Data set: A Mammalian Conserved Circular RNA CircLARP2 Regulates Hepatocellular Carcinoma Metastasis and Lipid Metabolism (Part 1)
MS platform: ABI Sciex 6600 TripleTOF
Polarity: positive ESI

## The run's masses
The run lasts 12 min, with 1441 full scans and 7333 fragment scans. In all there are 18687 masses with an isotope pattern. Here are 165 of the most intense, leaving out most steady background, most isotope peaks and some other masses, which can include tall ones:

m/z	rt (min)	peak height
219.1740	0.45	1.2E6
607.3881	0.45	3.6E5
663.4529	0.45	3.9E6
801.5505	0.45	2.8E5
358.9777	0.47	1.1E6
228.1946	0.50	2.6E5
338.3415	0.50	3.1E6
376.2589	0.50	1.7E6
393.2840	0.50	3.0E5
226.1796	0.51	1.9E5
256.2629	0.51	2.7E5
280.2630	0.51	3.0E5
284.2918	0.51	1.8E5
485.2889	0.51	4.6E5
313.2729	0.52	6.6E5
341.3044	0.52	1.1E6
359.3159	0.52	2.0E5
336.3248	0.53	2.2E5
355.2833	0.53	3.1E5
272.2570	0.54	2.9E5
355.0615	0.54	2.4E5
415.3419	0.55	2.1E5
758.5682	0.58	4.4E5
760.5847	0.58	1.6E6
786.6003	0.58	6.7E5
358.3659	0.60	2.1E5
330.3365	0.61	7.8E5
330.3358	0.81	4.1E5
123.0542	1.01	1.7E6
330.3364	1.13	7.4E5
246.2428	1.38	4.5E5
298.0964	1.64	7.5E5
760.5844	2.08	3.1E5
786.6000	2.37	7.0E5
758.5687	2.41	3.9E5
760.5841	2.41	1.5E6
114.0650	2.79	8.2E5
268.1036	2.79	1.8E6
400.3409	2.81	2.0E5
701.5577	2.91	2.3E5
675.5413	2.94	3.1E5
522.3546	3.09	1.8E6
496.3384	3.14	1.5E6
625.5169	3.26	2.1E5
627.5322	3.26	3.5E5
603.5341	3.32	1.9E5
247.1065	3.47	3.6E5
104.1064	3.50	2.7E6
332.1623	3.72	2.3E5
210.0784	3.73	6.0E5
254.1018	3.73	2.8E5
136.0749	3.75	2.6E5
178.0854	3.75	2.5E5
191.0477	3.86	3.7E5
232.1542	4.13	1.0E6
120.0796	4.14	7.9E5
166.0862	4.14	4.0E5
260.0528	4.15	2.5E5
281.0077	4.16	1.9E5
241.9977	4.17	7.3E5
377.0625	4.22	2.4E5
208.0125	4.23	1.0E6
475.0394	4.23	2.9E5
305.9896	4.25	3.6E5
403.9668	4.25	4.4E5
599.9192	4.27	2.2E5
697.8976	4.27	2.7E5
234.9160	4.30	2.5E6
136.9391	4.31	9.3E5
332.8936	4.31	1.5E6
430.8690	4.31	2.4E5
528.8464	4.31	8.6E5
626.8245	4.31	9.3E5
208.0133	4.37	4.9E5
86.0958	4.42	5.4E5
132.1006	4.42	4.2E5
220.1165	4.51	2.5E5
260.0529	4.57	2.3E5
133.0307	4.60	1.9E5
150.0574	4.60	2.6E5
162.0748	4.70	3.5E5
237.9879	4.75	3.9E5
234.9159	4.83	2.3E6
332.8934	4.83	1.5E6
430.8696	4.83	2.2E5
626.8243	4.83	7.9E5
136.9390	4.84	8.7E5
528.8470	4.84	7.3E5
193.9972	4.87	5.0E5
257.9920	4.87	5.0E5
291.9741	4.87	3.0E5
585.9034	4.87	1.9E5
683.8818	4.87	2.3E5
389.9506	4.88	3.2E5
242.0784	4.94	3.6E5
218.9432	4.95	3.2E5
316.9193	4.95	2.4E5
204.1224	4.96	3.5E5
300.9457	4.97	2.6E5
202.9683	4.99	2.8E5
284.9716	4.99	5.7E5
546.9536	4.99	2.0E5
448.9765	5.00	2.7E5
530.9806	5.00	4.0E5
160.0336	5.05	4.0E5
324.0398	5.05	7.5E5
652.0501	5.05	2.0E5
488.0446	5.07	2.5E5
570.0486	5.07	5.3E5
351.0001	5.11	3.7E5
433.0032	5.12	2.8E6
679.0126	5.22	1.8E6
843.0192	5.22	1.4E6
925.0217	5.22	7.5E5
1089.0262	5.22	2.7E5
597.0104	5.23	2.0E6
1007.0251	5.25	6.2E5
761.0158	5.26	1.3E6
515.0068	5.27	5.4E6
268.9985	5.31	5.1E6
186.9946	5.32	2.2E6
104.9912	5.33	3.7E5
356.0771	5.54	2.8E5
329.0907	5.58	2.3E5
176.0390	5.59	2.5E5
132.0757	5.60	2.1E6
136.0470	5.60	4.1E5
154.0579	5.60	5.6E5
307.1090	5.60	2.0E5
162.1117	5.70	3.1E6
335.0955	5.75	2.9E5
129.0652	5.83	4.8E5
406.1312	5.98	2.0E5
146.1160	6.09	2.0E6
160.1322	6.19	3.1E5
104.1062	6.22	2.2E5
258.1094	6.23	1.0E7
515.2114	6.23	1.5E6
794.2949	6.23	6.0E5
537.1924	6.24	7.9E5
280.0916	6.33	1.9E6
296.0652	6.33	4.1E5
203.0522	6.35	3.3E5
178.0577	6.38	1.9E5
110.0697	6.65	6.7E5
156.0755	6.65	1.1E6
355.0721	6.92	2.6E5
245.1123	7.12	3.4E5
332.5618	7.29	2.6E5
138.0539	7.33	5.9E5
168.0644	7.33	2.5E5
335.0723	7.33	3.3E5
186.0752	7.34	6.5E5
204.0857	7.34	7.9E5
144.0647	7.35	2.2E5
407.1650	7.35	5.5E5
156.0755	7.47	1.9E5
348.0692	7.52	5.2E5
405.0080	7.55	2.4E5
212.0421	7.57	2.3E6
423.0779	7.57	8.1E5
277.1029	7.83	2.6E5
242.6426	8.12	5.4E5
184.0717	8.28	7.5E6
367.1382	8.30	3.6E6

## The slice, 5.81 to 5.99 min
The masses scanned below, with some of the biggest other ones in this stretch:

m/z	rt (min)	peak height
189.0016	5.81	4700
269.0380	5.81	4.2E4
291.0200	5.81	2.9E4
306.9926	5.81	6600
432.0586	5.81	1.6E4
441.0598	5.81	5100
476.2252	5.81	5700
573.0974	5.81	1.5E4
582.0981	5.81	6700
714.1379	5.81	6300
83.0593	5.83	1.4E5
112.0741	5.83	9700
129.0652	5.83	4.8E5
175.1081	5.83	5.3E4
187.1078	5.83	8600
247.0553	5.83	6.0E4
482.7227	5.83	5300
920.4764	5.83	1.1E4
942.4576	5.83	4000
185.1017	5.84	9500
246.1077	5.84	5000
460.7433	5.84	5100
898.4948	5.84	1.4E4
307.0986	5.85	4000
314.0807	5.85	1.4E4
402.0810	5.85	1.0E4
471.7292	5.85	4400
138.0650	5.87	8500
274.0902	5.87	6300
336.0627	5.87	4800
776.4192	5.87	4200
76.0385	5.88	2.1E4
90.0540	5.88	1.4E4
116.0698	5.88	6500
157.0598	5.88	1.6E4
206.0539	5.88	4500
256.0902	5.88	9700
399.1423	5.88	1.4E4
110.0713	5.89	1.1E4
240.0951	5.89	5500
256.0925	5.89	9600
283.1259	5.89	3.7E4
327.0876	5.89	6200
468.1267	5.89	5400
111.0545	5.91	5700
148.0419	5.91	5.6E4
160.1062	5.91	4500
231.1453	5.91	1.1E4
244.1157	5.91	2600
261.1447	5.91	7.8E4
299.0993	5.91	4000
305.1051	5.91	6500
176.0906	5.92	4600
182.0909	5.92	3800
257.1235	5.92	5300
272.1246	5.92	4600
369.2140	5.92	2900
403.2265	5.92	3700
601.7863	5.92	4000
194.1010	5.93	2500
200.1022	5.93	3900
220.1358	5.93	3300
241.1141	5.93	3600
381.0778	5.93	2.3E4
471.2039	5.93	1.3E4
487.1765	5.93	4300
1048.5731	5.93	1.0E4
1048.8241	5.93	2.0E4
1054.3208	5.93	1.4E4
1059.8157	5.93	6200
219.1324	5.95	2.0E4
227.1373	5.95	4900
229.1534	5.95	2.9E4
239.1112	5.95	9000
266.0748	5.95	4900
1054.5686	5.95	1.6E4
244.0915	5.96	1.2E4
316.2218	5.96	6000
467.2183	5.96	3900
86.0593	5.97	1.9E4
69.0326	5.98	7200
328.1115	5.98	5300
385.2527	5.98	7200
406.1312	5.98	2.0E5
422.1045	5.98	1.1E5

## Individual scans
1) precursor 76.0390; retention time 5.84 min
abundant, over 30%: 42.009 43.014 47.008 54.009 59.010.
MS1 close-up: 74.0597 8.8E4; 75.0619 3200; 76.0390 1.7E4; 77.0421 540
Ion formula probably C2H6NO2+. Much of the strong signal is not assigned to this ion.

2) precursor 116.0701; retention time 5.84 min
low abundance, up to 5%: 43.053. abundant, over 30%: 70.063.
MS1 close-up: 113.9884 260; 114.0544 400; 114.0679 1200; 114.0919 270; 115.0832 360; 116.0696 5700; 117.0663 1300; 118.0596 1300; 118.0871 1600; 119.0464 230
Composition C5H10NO2+; not identified further. This scan alone may not settle the call.

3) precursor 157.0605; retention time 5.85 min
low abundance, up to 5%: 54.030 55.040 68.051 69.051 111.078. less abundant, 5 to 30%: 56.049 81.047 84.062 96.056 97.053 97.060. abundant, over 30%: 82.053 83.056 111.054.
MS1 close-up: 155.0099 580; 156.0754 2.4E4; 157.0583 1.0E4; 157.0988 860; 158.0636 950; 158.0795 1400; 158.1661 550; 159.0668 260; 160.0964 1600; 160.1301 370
[M+H]+ of C6H8N2O3, probably O=C(O)C(O)Cc1c[nH]cn1. Confidence 0.80. Class: Azoles.
Chance of each structure for C6H8N2O3 [M+H]+:
- O=C(O)C(O)Cc1c[nH]cn1 (0.80)
- not listed (0.20)
Annotated peaks:
- 111.054 C5H7N2O+
- 56.049 C3H6N+

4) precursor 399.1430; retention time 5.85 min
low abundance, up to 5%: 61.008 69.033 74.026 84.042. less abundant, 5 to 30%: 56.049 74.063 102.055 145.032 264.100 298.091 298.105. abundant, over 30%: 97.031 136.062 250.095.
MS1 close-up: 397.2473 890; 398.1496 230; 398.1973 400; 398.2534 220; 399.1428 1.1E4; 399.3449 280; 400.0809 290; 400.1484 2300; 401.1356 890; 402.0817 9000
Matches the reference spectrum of S-adenosyl-L-methionine. Formula C15H22N6O5S, ion [M+H]+, structure C[S+](CCC(N)C(=O)[O-])CC1OC(n2cnc3c(N)ncnc32)C(O)C1O.
Annotated peaks:
- 298.091 C14H12N5O3+
- 250.095 C7H16N5O3S+
- 145.032 C6H9O2S+
- 136.062 C5H6N5+ protonated adenine
- 102.055 C4H8NO2+
- 69.033 C4H5O+
- 56.049 C3H6N+

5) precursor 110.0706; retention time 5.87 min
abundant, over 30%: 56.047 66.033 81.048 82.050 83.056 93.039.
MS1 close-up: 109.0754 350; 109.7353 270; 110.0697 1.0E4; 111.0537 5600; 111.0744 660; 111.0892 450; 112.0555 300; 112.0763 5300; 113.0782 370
C5H8N3+; most likely C5H7N3 as [M+H]+. No structure assigned. Much of the strong signal is not assigned to this ion.

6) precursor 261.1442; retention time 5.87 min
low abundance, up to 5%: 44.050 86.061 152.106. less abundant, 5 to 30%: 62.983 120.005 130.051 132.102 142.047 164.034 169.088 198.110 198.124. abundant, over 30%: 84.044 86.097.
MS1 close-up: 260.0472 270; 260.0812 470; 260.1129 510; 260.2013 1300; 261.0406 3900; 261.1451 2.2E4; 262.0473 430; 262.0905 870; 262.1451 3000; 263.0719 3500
Tentative: gamma-Glutamylleucine (C11H20N2O5, [M+H]+), CC(C)CC(NC(=O)CCC(N)C(=O)O)C(=O)O, or a close isomer. Compound class: Carboxylic acids and derivatives.
Annotated peaks:
- 152.106 C9H14NO+
- 132.102 C6H14NO2+
- 130.051 C5H8NO3+
- 86.097 C5H12N+
- 84.044 C4H6NO+

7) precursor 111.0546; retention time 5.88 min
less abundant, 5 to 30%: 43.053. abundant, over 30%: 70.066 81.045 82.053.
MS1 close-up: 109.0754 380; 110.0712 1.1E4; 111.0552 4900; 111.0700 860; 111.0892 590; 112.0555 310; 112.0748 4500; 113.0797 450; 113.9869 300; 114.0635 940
[M+H]+ of C5H6N2O, probably Imidazole-4-acetaldehyde, O=CCc1c[nH]cn1. This scan alone may not settle the call. Confidence 0.78.
Chance of each structure for C5H6N2O [M+H]+:
- Imidazole-4-acetaldehyde, O=CCc1c[nH]cn1 (0.78)
- not listed (0.22)
Annotated peaks:
- 81.045 C4H5N2+
- 43.053 C3H7+

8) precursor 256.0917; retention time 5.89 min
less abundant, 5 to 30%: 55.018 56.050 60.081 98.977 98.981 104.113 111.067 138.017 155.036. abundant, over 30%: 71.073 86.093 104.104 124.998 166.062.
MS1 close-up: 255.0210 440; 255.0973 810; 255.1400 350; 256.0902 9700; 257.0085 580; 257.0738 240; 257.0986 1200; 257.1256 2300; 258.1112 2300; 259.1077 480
Ion formula probably C8H19NO6P+. This scan alone may not settle the call. Confidence 0.72.
Annotated peaks:
- 166.062 C5H13NO3P+
- 124.998 C2H6O4P+
- 60.081 C3H10N+
- 56.050 C3H6N+
- 55.018 C3H3O+

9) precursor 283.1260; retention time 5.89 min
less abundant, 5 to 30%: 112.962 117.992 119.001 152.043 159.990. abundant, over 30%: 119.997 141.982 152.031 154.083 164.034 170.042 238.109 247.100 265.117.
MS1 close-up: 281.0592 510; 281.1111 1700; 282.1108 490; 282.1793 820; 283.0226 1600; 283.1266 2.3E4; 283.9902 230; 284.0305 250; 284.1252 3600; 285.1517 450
Comes out with scan 6, and together they fit one molecule, C11H20N2O5, as [M+H]+ there and [M+Na]+ here. That would make the ion C11H20N2NaO5+.
Annotated peaks:
- 265.117 C11H18N2NaO4+
- 170.042 C5H9NNaO4+
- 164.034 C8H6NO3+
- 154.083 C6H13NNaO2+
- 152.031 C5H7NNaO3+

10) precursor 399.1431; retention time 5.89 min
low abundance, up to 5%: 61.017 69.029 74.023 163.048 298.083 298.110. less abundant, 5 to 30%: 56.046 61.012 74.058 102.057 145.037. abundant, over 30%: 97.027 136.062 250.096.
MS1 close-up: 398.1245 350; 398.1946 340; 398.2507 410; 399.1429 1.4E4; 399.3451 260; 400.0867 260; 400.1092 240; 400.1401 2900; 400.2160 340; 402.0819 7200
[M+H]+ of S-adenosyl-L-methionine (C15H22N6O5S); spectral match. C[S+](CCC(N)C(=O)[O-])CC1OC(n2cnc3c(N)ncnc32)C(O)C1O.
Annotated peaks:
- 250.096 C7H16N5O3S+
- 136.062 C5H6N5+ protonated adenine

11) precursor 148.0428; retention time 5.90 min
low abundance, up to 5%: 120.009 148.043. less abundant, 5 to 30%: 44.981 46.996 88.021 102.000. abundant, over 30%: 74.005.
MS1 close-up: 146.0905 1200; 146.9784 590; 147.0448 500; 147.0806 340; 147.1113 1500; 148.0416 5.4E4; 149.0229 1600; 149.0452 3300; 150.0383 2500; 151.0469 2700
Composition C5H10NO2S+; not identified further. Confidence 0.99. Class: Carboxylic acids and derivatives.
Annotated peaks:
- 148.043 C5H10NO2S+ precursor
- 102.000 C3H4NOS+
- 88.021 C3H6NS+
- 74.005 C2H4NS+
- 46.996 CH3S+

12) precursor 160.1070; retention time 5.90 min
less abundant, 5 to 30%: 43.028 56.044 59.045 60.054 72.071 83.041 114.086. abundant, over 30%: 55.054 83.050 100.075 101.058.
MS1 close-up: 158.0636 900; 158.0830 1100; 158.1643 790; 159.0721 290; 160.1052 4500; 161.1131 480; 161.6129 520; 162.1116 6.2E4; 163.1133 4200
C6H14N3O2+; most likely C6H13N3O2 as [M+H]+. No structure assigned. This scan alone may not settle the call. Confidence 0.93.
Chance of each structure for C6H13N3O2 [M+H]+:
- delta-guanidinovaleric acid, N=C(N)NCCCCC(=O)O (0.27)
- not listed (0.73)
Annotated peaks:
- 100.075 C5H10NO+
- 83.050 C5H7O+
- 55.054 C4H7+

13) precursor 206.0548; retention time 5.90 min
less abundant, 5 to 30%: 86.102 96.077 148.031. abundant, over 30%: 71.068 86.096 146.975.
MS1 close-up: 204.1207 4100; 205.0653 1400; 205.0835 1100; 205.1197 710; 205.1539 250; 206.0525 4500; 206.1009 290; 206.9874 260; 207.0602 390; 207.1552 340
Composition C5H14NNaO4P+; not identified further. This ion alone may not settle the call. Confidence 0.98.
Annotated peaks:
- 96.077 C4H11NNa+
- 86.096 C5H12N+

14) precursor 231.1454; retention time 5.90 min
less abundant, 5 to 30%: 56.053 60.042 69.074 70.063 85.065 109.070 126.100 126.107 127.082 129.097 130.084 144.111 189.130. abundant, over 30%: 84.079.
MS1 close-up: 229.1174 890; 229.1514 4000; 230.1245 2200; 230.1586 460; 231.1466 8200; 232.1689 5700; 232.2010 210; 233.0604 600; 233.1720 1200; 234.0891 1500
Ion formula probably C9H19N4O3+. This spectrum alone may not be enough to confirm it.

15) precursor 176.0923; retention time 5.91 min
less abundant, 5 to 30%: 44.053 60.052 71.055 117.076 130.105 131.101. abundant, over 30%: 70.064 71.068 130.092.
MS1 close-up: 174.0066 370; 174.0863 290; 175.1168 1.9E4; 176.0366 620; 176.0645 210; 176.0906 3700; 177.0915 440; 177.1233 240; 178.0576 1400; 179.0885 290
Ion formula probably C7H14NO4+. This scan alone may not settle the call. Much of the strong signal is not assigned to this ion.

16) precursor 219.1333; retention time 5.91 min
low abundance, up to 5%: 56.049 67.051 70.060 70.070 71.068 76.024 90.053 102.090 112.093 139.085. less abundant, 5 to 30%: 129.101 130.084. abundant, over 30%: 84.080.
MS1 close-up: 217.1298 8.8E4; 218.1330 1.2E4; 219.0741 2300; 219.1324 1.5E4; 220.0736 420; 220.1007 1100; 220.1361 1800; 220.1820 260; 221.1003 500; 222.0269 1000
Ion formula probably C9H19N2O4+. This spectrum alone may not be enough to confirm it. Confidence 0.70.
Annotated peaks:
- 84.080 C5H10N+

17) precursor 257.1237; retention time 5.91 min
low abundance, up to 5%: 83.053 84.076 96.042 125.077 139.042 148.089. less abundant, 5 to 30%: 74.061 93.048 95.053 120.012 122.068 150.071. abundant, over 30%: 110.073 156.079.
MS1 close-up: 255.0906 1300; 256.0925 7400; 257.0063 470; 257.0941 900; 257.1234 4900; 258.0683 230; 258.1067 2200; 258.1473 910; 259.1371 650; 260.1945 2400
[M+H]+ of C10H16N4O4; a weak lead is Thr-His, CC(O)C(N)C(=O)NC(Cc1cnc[nH]1)C(=O)O or something close to it. Confidence 0.68.

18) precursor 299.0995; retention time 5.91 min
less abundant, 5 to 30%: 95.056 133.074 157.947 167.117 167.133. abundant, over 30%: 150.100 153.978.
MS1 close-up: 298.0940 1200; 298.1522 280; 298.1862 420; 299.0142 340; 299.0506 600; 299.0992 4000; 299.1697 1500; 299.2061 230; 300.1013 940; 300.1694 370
[M+K]+ of C11H20N2O5; probably gamma-Glutamylleucine, CC(C)CC(NC(=O)CCC(N)C(=O)O)C(=O)O or a near isomer. Confidence 0.85. Class: Carboxylic acids and derivatives. This ion alone may not settle the call.
Annotated peaks:
- 167.117 C9H15N2O+
- 157.947 C2HKNO5+

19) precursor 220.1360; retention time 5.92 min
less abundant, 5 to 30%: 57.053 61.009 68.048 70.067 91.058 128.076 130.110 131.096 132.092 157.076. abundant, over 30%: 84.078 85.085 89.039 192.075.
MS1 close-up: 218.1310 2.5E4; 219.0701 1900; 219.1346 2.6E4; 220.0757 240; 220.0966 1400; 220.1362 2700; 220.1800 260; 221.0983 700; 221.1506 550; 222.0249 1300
Ion formula probably C9H19N2O4+. What was isolated is the M+1 isotope of that ion. The spectrum may be mixed.

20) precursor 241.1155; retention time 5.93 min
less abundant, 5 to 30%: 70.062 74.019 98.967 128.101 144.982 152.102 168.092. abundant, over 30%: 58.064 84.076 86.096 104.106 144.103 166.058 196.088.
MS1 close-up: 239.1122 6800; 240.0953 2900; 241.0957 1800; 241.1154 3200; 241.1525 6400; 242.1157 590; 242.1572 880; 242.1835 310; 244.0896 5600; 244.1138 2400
Composition C9H18N2NaO4+; not identified further. This ion alone may not settle the call. The spectrum may be mixed.

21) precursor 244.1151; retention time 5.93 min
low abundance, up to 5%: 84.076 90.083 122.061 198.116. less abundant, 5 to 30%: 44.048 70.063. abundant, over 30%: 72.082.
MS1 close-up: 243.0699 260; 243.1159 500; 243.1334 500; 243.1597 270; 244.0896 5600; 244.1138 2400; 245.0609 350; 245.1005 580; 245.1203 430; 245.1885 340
Low-mass fragments fit 72.082 C4H10N+, 44.048 C2H6N+. No formula scored well. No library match. The spectrum may be mixed.

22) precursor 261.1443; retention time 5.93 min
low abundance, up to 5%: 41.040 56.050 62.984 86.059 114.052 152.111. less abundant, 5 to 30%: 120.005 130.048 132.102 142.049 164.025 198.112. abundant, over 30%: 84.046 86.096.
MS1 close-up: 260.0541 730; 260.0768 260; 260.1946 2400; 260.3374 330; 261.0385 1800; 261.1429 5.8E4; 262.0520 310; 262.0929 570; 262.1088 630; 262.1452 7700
Formula C11H20N2O5, ion [M+H]+. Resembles gamma-Glutamylleucine (CC(C)CC(NC(=O)CCC(N)C(=O)O)C(=O)O) but not peak for peak; possibly an isomer. Class: Organic acids and derivatives > Carboxylic acids and derivatives.
Annotated peaks:
- 198.112 C10H16NO3+
- 142.049 C6H8NO3+
- 132.102 C6H14NO2+
- 86.096 C5H12N+
- 84.046 C4H6NO+

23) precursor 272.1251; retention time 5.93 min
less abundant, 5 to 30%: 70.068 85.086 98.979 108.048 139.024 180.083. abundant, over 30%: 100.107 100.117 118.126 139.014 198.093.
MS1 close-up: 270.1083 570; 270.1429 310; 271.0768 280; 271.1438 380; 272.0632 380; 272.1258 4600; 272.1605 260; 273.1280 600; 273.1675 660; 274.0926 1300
Ion formula probably C9H23NO6P+. This scan alone may not settle the call. Much of the strong signal is not assigned to this ion.

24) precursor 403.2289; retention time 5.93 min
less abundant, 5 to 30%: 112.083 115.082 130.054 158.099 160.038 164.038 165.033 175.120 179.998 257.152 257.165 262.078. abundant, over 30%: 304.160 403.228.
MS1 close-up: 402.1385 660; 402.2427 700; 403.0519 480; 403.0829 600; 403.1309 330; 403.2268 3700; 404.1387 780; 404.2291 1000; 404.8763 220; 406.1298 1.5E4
Ion formula probably C16H31N6O6+. This spectrum alone may not be enough to confirm it. Confidence 0.79.
Annotated peaks:
- 403.228 C16H31N6O6+ precursor
- 304.160 C11H22N5O5+
- 262.078 C7H12N5O6+
- 160.038 C9H6NO2+

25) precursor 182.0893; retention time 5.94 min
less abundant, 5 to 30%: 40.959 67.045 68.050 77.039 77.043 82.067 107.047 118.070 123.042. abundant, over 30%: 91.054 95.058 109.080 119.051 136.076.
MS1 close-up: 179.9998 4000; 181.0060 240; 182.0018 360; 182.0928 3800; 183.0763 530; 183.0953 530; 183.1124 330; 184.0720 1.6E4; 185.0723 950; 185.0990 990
Composition C6H13N3NaO2+; not identified further. This ion alone may not settle the call. Much of the strong signal is not assigned to this ion.

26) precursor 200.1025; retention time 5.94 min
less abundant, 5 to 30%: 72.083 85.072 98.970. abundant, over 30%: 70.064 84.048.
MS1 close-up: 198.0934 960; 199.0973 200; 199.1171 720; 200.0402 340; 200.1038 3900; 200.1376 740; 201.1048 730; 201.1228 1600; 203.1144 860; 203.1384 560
Ion formula probably C8H14N3O3+. Much of the strong signal is not assigned to this ion.

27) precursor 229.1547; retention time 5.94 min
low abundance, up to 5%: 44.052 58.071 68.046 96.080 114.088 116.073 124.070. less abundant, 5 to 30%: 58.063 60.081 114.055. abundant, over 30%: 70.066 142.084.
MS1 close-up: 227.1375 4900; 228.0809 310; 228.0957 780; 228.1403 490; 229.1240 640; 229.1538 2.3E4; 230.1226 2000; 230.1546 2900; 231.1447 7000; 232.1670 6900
[M]+ of C11H21N2O3; best candidate, uncertain: Tmap, CC(C(=O)N1CCCC1C(=O)[O-])[N+](C)(C)C. Confidence 0.65. Class: Carboxylic acids and derivatives. This scan alone may not settle the call.
Chance of each structure for C11H20N2O3 [M]+:
- Tmap, CC(C(=O)N1CCCC1C(=O)[O-])[N+](C)(C)C (0.65)
- not listed (0.35)
Annotated peaks:
- 114.055 C5H8NO2+
- 70.066 C4H8N+
- 60.081 C3H10N+

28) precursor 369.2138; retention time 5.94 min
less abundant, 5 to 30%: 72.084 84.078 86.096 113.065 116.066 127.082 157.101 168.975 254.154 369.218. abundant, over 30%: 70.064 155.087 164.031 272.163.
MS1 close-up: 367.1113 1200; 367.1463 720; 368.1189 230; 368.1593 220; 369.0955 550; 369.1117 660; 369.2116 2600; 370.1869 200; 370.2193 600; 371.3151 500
Low-mass fragments fit 157.101 C12H13+, 86.096 C5H12N+, 70.064 C4H8N+. No formula scored well. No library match.

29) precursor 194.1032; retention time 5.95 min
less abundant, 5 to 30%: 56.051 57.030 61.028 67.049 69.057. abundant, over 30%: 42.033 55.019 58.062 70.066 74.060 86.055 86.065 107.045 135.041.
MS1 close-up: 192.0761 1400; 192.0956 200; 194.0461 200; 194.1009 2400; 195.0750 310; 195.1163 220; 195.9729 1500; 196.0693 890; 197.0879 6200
Ion formula probably C7H16NO5+. This scan alone may not settle the call. Much of the strong signal is not assigned to this ion.

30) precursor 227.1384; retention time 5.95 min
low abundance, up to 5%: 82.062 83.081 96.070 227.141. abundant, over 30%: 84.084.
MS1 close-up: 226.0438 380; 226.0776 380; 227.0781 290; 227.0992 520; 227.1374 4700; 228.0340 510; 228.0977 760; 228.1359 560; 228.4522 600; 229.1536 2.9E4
Composition C11H19N2O3+; not identified further. This scan alone may not settle the call. Much of the strong signal is not assigned to this ion.

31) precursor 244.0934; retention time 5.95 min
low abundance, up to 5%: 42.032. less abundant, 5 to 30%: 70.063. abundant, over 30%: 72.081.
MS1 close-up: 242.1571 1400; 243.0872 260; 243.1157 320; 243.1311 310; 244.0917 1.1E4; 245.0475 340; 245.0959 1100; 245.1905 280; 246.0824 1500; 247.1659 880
[M+H]+ of C7H18NO6P; best candidate, uncertain: CN(C)CCOP(=O)(O)OCC(O)CO. Confidence 0.53.
Chance of each structure for C7H18NO6P [M+H]+:
- CN(C)CCOP(=O)(O)OCC(O)CO (0.53)
- not listed (0.47)
Annotated peaks:
- 72.081 C4H10N+

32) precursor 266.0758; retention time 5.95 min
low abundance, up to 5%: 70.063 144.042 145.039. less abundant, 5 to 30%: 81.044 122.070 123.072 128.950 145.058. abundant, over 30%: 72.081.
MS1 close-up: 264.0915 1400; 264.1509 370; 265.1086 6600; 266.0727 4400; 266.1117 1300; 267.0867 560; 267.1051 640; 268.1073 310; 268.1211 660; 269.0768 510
Appears at about the same time as scan 31, and together they fit one molecule, C7H18NO6P, as [M+H]+ there and [M+Na]+ here. That would make the ion C7H18NNaO6P+.
Annotated peaks:
- 72.081 C4H10N+

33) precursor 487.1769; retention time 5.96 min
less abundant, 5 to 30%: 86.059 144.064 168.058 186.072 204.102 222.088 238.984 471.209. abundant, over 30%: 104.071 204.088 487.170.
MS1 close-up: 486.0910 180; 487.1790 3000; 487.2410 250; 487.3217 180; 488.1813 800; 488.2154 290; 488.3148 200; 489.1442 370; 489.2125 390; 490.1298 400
Low-mass fragments fit 104.071 C4H10NO2+, 86.059 C4H8NO+. No formula scored well. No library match.

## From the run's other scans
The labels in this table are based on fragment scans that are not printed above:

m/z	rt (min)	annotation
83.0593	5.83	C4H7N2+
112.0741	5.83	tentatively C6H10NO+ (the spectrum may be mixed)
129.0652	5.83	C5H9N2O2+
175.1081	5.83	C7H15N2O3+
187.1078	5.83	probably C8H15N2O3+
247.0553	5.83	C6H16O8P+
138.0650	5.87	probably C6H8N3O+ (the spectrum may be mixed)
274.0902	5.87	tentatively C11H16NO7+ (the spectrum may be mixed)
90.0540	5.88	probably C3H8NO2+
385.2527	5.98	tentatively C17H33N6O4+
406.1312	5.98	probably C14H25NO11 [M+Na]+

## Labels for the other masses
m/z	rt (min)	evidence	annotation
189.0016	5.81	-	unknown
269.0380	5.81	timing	probably [M+Na]+ of the molecule that gives 247.0553 (C6H15O8P)
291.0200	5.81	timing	probably [M+2Na-H]+ of the molecule that gives 247.0553 (C6H15O8P)
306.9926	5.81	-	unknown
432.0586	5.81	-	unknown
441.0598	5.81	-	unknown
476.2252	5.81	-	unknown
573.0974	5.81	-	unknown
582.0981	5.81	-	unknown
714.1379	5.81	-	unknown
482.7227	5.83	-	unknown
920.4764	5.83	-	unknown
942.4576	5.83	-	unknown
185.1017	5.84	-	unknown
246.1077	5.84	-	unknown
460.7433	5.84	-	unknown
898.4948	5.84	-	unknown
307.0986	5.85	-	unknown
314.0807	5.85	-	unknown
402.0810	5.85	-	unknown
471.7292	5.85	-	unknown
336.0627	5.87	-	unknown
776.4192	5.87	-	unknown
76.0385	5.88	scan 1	tentatively C2H6NO2+ (the spectrum may be mixed)
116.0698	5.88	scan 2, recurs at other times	probably C5H10NO2+ (perhaps background, or a peak's tail)
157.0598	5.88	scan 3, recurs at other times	likely O=C(O)C(O)Cc1c[nH]cn1, C6H8N2O3 [M+H]+ (perhaps background, or a peak's tail)
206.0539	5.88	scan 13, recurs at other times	probably C5H14NNaO4P+ (perhaps background, or a peak's tail)
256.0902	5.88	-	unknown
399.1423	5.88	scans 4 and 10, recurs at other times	putatively S-adenosyl-L-methionine, C15H22N6O5S [M+H]+ (perhaps background, or a peak's tail)
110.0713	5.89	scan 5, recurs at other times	probably C5H7N3 [M+H]+ (the spectrum may be mixed) (perhaps background, or a peak's tail)
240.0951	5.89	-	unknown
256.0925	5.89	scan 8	tentatively C8H19NO6P+
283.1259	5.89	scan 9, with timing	probably [M+Na]+ of the molecule that gives 261.1447 (tentatively gamma-Glutamylleucine or an isomer)
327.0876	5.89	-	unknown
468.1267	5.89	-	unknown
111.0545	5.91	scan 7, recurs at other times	likely Imidazole-4-acetaldehyde, C5H6N2O [M+H]+ (perhaps background, or a peak's tail)
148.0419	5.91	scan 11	C5H10NO2S+
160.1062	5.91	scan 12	probably C6H13N3O2 [M+H]+
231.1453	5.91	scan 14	tentatively C9H19N4O3+
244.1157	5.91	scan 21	unknown
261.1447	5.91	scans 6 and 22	tentatively gamma-Glutamylleucine or an isomer, C11H20N2O5 [M+H]+
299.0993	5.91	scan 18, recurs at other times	likely gamma-Glutamylleucine or an isomer, C11H20N2O5 [M+K]+ (perhaps background, or a peak's tail)
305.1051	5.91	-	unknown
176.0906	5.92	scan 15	tentatively C7H14NO4+ (the spectrum may be mixed)
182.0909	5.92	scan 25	probably C6H13N3NaO2+ (the spectrum may be mixed)
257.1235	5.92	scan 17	tentatively Thr-His or an isomer, C10H16N4O4 [M+H]+
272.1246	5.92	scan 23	tentatively C9H23NO6P+ (the spectrum may be mixed)
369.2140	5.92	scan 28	unknown
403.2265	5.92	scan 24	tentatively C16H31N6O6+
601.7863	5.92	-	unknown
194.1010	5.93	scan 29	tentatively C7H16NO5+ (the spectrum may be mixed)
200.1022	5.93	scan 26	tentatively C8H14N3O3+ (the spectrum may be mixed)
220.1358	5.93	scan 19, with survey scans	probably an isotope peak of 219.1324
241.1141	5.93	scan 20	probably C9H18N2NaO4+ (the spectrum may be mixed)
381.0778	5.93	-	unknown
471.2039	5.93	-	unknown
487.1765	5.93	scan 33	unknown
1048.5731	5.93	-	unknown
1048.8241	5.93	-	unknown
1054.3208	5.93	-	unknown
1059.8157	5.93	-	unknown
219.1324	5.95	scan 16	tentatively C9H19N2O4+
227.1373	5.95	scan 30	probably C11H19N2O3+ (the spectrum may be mixed)
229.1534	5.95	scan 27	tentatively Tmap, C11H21N2O3 [M]+
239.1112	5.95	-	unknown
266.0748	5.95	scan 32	probably C7H18NO6P [M+Na]+
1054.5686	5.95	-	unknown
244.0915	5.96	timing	probably [M+H]+ of the molecule that gives 266.0748 (C7H18NO6P)
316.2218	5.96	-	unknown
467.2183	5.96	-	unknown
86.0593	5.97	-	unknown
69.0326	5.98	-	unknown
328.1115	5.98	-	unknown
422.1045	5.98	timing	probably [M+K]+ of the molecule that gives 406.1312 (C14H25NO11)

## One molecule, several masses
- At 5.83 min, 3 masses probably come from one molecule, C6H15O8P: 247.0553 [M+H]+, 269.0380 [M+Na]+ and 291.0200 [M+2Na-H]+.
- At 5.91 min, 2 masses probably come from one molecule, tentatively gamma-Glutamylleucine or an isomer (C11H20N2O5): 261.1447 [M+H]+ and 283.1259 [M+Na]+.
- At 5.95 min, 2 masses probably come from one molecule, C7H18NO6P: 266.0748 [M+Na]+ and 244.0915 [M+H]+.
- At 5.98 min, 2 masses probably come from one molecule, C14H25NO11: 406.1312 [M+Na]+ and 422.1045 [M+K]+.